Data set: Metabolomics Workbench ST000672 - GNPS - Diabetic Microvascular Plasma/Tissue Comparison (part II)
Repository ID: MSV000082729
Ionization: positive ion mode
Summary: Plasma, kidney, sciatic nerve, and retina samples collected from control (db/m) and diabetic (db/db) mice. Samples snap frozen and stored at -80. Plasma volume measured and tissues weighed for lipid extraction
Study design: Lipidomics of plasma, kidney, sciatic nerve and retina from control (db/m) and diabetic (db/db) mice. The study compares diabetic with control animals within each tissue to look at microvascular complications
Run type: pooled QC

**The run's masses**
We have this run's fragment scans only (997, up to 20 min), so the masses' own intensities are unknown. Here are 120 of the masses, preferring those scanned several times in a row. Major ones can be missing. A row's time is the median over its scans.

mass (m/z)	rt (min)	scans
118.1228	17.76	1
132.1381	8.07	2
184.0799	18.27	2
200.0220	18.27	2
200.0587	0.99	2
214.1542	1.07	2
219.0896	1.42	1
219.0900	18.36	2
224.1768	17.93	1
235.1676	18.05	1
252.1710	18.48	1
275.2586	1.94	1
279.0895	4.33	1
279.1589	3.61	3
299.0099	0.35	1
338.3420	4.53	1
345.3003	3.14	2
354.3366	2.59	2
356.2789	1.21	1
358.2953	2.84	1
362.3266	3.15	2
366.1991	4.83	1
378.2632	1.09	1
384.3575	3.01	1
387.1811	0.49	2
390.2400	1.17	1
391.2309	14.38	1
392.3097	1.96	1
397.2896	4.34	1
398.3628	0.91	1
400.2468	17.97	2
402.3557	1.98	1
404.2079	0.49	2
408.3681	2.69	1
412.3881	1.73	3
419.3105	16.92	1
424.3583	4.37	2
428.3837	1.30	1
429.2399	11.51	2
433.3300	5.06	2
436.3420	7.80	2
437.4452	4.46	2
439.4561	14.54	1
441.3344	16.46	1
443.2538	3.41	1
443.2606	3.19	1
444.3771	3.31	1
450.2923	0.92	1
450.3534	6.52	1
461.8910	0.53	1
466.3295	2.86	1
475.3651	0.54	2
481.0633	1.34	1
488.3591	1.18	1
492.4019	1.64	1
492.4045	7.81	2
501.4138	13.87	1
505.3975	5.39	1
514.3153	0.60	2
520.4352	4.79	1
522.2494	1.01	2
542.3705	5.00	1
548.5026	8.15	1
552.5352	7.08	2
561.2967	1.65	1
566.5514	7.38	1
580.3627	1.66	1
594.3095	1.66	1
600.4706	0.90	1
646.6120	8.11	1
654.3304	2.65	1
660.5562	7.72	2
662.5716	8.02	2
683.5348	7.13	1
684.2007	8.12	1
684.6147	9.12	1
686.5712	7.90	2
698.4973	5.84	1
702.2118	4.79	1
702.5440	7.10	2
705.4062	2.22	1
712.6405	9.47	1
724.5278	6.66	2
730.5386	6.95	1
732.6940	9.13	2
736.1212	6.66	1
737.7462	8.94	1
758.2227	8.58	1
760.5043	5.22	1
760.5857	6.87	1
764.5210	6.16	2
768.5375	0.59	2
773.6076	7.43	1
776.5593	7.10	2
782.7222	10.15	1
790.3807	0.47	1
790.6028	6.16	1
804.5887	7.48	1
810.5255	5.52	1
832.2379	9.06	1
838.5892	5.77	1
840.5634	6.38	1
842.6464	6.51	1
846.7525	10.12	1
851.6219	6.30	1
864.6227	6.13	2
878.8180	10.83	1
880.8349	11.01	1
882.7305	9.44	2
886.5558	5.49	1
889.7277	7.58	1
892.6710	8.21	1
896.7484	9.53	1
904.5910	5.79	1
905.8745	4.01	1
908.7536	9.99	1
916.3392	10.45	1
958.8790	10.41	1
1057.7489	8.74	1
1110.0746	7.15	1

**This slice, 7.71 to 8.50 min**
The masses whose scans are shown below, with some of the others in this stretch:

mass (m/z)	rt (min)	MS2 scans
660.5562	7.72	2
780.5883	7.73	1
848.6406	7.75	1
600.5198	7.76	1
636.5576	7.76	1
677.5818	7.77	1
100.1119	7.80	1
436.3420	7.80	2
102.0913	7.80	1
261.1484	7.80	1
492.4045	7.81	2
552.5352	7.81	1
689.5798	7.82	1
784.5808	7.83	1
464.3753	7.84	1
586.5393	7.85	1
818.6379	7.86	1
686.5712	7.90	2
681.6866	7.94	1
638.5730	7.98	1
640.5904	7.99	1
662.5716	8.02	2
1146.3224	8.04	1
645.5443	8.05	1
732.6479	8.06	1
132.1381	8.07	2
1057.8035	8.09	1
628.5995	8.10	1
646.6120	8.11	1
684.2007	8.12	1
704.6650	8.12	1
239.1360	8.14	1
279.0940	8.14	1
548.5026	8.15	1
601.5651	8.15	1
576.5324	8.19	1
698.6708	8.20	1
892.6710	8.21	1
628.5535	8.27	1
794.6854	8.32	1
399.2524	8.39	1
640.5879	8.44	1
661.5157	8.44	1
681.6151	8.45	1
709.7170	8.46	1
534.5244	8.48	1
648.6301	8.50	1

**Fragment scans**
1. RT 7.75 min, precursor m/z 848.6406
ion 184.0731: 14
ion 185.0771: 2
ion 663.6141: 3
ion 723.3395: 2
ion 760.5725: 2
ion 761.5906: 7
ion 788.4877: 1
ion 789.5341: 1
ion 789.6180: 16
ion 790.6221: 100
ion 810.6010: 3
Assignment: Best ion formula, uncertain: C48H91KNO8+. Another ion of the same compound would help confirm this.

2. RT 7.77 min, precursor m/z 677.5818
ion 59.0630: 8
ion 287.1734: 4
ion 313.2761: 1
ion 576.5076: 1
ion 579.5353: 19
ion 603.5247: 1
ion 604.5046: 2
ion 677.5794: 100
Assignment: The ion is C41H77N2O5+. Another ion of the same compound would help confirm this. Confidence 0.96.
Assigned peaks: 677.5794 = C41H77N2O5+ (precursor); 604.5046 = C38H68O5+•; 579.5353 = C37H71O4+ (C4H6N2O lost)

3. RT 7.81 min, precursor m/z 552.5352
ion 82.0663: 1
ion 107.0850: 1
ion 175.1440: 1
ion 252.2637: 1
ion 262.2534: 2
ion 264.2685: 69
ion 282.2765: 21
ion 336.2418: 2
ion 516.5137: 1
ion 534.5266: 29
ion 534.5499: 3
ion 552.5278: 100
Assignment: [M+H]+ of Cer 18:1;O2/17:0, C35H69NO3; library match, given at the level the spectrum supports.
Assigned peaks: 534.5266 = C35H68NO2+ (H2O lost); 516.5137 = C35H66NO+ (2 H2O lost); 264.2685 = C18H34N+

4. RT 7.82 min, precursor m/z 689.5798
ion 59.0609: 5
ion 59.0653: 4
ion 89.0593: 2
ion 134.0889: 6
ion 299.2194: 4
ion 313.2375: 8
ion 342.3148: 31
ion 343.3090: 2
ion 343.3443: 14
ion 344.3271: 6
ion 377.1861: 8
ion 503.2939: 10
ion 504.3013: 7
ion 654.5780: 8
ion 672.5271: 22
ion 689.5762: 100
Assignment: Low-mass fragments fit 89.0593 C4H9O2+, 59.0609 C2H7N2+. No confident formula. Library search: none.

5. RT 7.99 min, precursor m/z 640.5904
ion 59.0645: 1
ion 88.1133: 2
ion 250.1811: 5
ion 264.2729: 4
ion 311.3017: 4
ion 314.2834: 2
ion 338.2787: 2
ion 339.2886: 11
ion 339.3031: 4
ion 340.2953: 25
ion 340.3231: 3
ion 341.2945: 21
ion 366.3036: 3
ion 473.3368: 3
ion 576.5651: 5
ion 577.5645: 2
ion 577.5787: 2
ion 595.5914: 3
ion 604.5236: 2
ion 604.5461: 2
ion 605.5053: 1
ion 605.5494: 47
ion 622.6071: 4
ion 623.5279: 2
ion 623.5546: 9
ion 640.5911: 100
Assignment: The ion is C39H78NO5+. Confidence 0.96. Class: Glycerolipids.
Assigned peaks: 640.5911 = C39H78NO5+ (precursor); 605.5494 = C39H73O4+ (H2O + NH3 lost); 340.3231 = C21H42NO2+; 339.3031 = C25H39+; 339.2886 = C21H39O3+; 250.1811 = C15H24NO2+

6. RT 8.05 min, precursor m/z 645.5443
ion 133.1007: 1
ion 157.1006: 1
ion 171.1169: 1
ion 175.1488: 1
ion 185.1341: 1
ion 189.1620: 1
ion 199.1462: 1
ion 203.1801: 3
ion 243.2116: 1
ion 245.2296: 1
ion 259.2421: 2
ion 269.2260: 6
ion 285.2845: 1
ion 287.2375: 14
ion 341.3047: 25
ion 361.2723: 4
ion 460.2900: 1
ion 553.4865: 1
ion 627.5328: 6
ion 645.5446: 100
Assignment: The ion is C41H73O5+. Confidence 0.99.
Assigned peaks: 645.5446 = C41H73O5+ (precursor); 627.5328 = C41H71O4+ (H2O lost); 361.2723 = C23H37O3+; 341.3047 = C21H41O3+; 287.2375 = C20H31O+; 269.2260 = C20H29+; 259.2421 = C19H31+; 203.1801 = C15H23+

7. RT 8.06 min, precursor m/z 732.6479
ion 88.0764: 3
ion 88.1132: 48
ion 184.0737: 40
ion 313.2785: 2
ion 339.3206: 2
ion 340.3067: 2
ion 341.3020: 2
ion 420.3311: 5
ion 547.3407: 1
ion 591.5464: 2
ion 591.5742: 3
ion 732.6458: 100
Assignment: Low-mass fragments fit 88.1132 C5H14N+, 88.0764 C4H10NO+. No confident formula. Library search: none.

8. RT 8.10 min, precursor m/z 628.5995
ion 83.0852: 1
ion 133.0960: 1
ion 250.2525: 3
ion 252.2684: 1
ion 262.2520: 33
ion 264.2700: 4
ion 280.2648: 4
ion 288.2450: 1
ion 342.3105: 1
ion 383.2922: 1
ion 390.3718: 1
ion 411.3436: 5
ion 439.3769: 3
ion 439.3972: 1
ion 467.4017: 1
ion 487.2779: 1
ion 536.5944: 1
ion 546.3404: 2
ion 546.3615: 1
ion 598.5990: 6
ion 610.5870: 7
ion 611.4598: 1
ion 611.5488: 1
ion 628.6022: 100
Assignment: A weak lead: Cer 42:3;O2, C42H79NO3, [M+H-H2O]+. A better scan would help confirm this. Confidence 0.55.
Assigned peaks: 628.6022 = C42H78NO2+ (precursor); 280.2648 = C18H34NO+; 264.2700 = C18H34N+; 262.2520 = C18H32N+; 250.2525 = C17H32N+

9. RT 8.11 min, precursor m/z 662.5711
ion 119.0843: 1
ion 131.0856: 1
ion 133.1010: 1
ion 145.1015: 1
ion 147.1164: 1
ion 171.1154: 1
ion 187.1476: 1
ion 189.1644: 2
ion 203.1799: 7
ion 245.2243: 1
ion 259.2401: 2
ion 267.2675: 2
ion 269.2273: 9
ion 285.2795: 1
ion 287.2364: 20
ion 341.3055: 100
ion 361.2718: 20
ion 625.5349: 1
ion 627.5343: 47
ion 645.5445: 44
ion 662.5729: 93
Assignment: [M+NH4]+ of DG 18:0_20:4, C41H72O5 (rule-based lipid annotation).
Assigned peaks: 662.5729 = C41H76NO5+ (precursor); 645.5445 = C41H73O5+ (NH3 lost); 627.5343 = C41H71O4+ (H2O + NH3 lost); 341.3055 = C21H41O3+; 287.2364 = C20H31O+; 269.2273 = C20H29+; 203.1799 = C15H23+

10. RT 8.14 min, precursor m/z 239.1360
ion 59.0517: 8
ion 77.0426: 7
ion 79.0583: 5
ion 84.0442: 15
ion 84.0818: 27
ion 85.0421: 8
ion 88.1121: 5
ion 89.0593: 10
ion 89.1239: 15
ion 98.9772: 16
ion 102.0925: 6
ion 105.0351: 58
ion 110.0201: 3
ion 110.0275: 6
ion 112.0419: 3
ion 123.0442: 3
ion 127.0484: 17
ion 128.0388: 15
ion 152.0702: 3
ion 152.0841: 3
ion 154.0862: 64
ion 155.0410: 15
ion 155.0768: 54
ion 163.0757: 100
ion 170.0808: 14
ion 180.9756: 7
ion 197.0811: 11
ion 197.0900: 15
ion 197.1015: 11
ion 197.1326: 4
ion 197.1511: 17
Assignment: Losses from the precursor: C3H6 to 197.0900. Low-mass fragments fit 102.0925 C5H12NO+, 89.0593 C4H9O2+, 88.1121 C5H14N+, 84.0818 C5H10N+, 84.0442 C4H6NO+. No confident formula. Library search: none.

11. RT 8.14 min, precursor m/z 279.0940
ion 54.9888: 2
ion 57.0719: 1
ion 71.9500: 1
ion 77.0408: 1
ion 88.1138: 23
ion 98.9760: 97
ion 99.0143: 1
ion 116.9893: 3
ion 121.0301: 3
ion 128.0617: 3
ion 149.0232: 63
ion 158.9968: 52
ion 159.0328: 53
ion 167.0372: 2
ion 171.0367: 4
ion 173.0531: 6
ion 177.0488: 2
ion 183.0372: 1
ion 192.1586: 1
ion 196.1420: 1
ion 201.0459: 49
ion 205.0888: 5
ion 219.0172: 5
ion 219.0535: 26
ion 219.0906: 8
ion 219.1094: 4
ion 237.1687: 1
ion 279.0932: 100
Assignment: The ion is C18H16OP+. Much of the strong signal is not assigned to this ion.

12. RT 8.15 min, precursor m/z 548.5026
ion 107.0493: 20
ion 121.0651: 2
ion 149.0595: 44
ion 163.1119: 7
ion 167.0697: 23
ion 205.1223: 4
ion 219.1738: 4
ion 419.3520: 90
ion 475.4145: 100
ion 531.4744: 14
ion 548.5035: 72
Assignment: Likely Irganox 1076, CCCCCCCCCCCCCCCCCCOC(=O)CCc1cc(C(C)(C)C)c(O)c(C(C)(C)C)c1 or a close isomer (C35H62O3, [M+NH4]+). Confidence 0.87.
Assigned peaks: 548.5035 = C35H66NO3+ (precursor); 475.4145 = C31H55O3+ (C4H11N lost); 419.3520 = C27H47O3+; 205.1223 = C13H17O2+; 167.0697 = C9H11O3+; 163.1119 = C11H15O+; 149.0595 = C9H9O2+; 107.0493 = C7H7O+
Structure candidates for C35H62O3 [M+NH4]+, most likely first: Irganox 1076, CCCCCCCCCCCCCCCCCCOC(=O)CCc1cc(C(C)(C)C)c(O)c(C(C)(C)C)c1 (0.39); octadecyl 3-(2,3-ditert-butyl-4-hydroxyphenyl)propanoate, CCCCCCCCCCCCCCCCCCOC(=O)CCc1ccc(O)c(C(C)(C)C)c1C(C)(C)C (0.03); something else (0.58)

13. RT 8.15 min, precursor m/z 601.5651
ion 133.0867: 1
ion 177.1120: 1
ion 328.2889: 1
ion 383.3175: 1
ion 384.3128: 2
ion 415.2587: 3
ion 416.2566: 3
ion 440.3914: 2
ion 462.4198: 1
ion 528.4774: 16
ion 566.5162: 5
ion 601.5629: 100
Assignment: Candidate ion formulas, none certain: C39H73N2O2+ 0.09. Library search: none.

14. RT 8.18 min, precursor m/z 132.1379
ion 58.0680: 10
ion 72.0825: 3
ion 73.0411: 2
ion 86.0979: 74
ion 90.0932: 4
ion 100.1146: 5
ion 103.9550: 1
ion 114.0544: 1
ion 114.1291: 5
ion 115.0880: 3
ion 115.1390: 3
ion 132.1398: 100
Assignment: The ion is C7H18NO+. A better scan would help confirm this.

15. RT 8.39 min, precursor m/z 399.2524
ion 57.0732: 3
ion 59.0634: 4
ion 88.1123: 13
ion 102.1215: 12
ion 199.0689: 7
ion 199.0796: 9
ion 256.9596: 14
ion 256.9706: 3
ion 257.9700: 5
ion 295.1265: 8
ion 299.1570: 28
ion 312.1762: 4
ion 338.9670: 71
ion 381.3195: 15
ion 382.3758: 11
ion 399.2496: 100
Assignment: Best ion formula, uncertain: C18H40O7P+.

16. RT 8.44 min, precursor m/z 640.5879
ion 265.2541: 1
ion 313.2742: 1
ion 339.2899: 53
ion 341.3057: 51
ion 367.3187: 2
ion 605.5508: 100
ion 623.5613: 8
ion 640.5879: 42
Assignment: diacylglycerol; DG 18:0_18:1; C39H74O5; [M+NH4]+.
Assigned peaks: 640.5879 = C39H78NO5+ (precursor); 623.5613 = C39H75O5+ (NH3 lost); 605.5508 = C39H73O4+ (H2O + NH3 lost); 341.3057 = C21H41O3+; 339.2899 = C21H39O3+

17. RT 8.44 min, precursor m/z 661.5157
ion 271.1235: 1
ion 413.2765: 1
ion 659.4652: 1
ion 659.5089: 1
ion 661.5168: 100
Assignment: Comes out with scan 16, and together they fit one molecule, C39H74O5, as [M+NH4]+ there and [M+K]+ here. So this ion is probably C39H74KO5+.

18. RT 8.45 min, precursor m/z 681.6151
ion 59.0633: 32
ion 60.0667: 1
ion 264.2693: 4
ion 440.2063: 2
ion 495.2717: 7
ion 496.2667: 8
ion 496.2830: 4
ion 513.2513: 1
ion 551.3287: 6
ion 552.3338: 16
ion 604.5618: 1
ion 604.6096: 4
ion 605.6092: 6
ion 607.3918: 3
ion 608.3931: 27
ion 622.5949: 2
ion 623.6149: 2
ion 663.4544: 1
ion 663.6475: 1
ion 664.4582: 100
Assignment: The ion is C41H81N2O5+. Another ion of the same compound would help confirm this.

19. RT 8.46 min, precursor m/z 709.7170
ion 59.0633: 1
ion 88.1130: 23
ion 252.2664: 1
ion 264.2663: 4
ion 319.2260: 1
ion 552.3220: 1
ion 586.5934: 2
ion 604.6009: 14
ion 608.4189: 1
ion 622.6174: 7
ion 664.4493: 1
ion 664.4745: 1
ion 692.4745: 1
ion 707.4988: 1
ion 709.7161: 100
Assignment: Low-mass fragments fit 88.1130 C5H14N+. Candidate ion formulas, none certain: C45H93N2O3+ 0.18. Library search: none.

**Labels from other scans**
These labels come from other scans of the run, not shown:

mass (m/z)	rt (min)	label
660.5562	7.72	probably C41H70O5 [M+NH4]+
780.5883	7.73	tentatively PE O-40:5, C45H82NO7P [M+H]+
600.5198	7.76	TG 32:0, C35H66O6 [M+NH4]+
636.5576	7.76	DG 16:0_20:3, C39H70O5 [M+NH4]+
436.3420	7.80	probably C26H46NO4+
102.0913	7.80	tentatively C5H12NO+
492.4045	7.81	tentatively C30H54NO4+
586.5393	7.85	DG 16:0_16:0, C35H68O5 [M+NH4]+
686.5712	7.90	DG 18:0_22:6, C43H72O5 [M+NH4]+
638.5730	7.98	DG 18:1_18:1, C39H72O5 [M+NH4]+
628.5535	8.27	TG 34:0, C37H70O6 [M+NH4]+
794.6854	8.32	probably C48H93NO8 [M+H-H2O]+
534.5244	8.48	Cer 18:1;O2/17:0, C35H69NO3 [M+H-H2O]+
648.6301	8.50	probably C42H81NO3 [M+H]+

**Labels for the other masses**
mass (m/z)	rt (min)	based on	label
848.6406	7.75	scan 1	tentatively C48H91KNO8+
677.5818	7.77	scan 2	probably C41H77N2O5+
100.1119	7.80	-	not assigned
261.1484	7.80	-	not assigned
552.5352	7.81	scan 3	putatively Cer 18:1;O2/17:0, C35H69NO3 [M+H]+
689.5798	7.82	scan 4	not assigned
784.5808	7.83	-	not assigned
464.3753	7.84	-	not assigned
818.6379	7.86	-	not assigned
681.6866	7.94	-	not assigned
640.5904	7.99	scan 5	C39H78NO5+
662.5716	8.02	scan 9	DG 18:0_20:4, C41H72O5 [M+NH4]+
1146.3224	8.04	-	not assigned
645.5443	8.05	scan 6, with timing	probably [M+H]+ of the molecule that gives 662.5716 (DG 18:0_20:4)
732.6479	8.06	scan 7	not assigned
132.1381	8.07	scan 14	probably C7H18NO+
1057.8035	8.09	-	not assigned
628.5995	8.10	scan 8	tentatively Cer 42:3;O2, C42H79NO3 [M+H-H2O]+
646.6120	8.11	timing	probably [M+H]+ of the molecule that gives 628.5995 (tentatively Cer 42:3;O2)
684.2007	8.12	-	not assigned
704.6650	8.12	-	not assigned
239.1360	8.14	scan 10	not assigned
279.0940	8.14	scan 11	probably C18H16OP+ (the spectrum may be mixed)
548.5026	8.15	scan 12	likely Irganox 1076 or an isomer, C35H62O3 [M+NH4]+, usually a lab contaminant
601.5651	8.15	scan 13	not assigned
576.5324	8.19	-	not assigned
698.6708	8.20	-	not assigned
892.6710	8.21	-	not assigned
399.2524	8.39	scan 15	tentatively C18H40O7P+
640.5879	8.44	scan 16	DG 18:0_18:1, C39H74O5 [M+NH4]+
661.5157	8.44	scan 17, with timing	probably [M+K]+ of the molecule that gives 640.5879 (DG 18:0_18:1)
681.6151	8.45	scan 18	probably C41H81N2O5+
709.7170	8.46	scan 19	not assigned

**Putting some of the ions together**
- At 8.02 min, 2 masses probably come from one molecule, DG 18:0_20:4 (C41H72O5): 662.5716 [M+NH4]+ and 645.5443 [M+H]+.
- At 8.10 min, 2 masses probably come from one molecule, tentatively Cer 42:3;O2 (C42H79NO3): 628.5995 [M+H-H2O]+ and 646.6120 [M+H]+.
- At 8.44 min, 2 masses probably come from one molecule, DG 18:0_18:1 (C39H74O5): 640.5879 [M+NH4]+ and 661.5157 [M+K]+.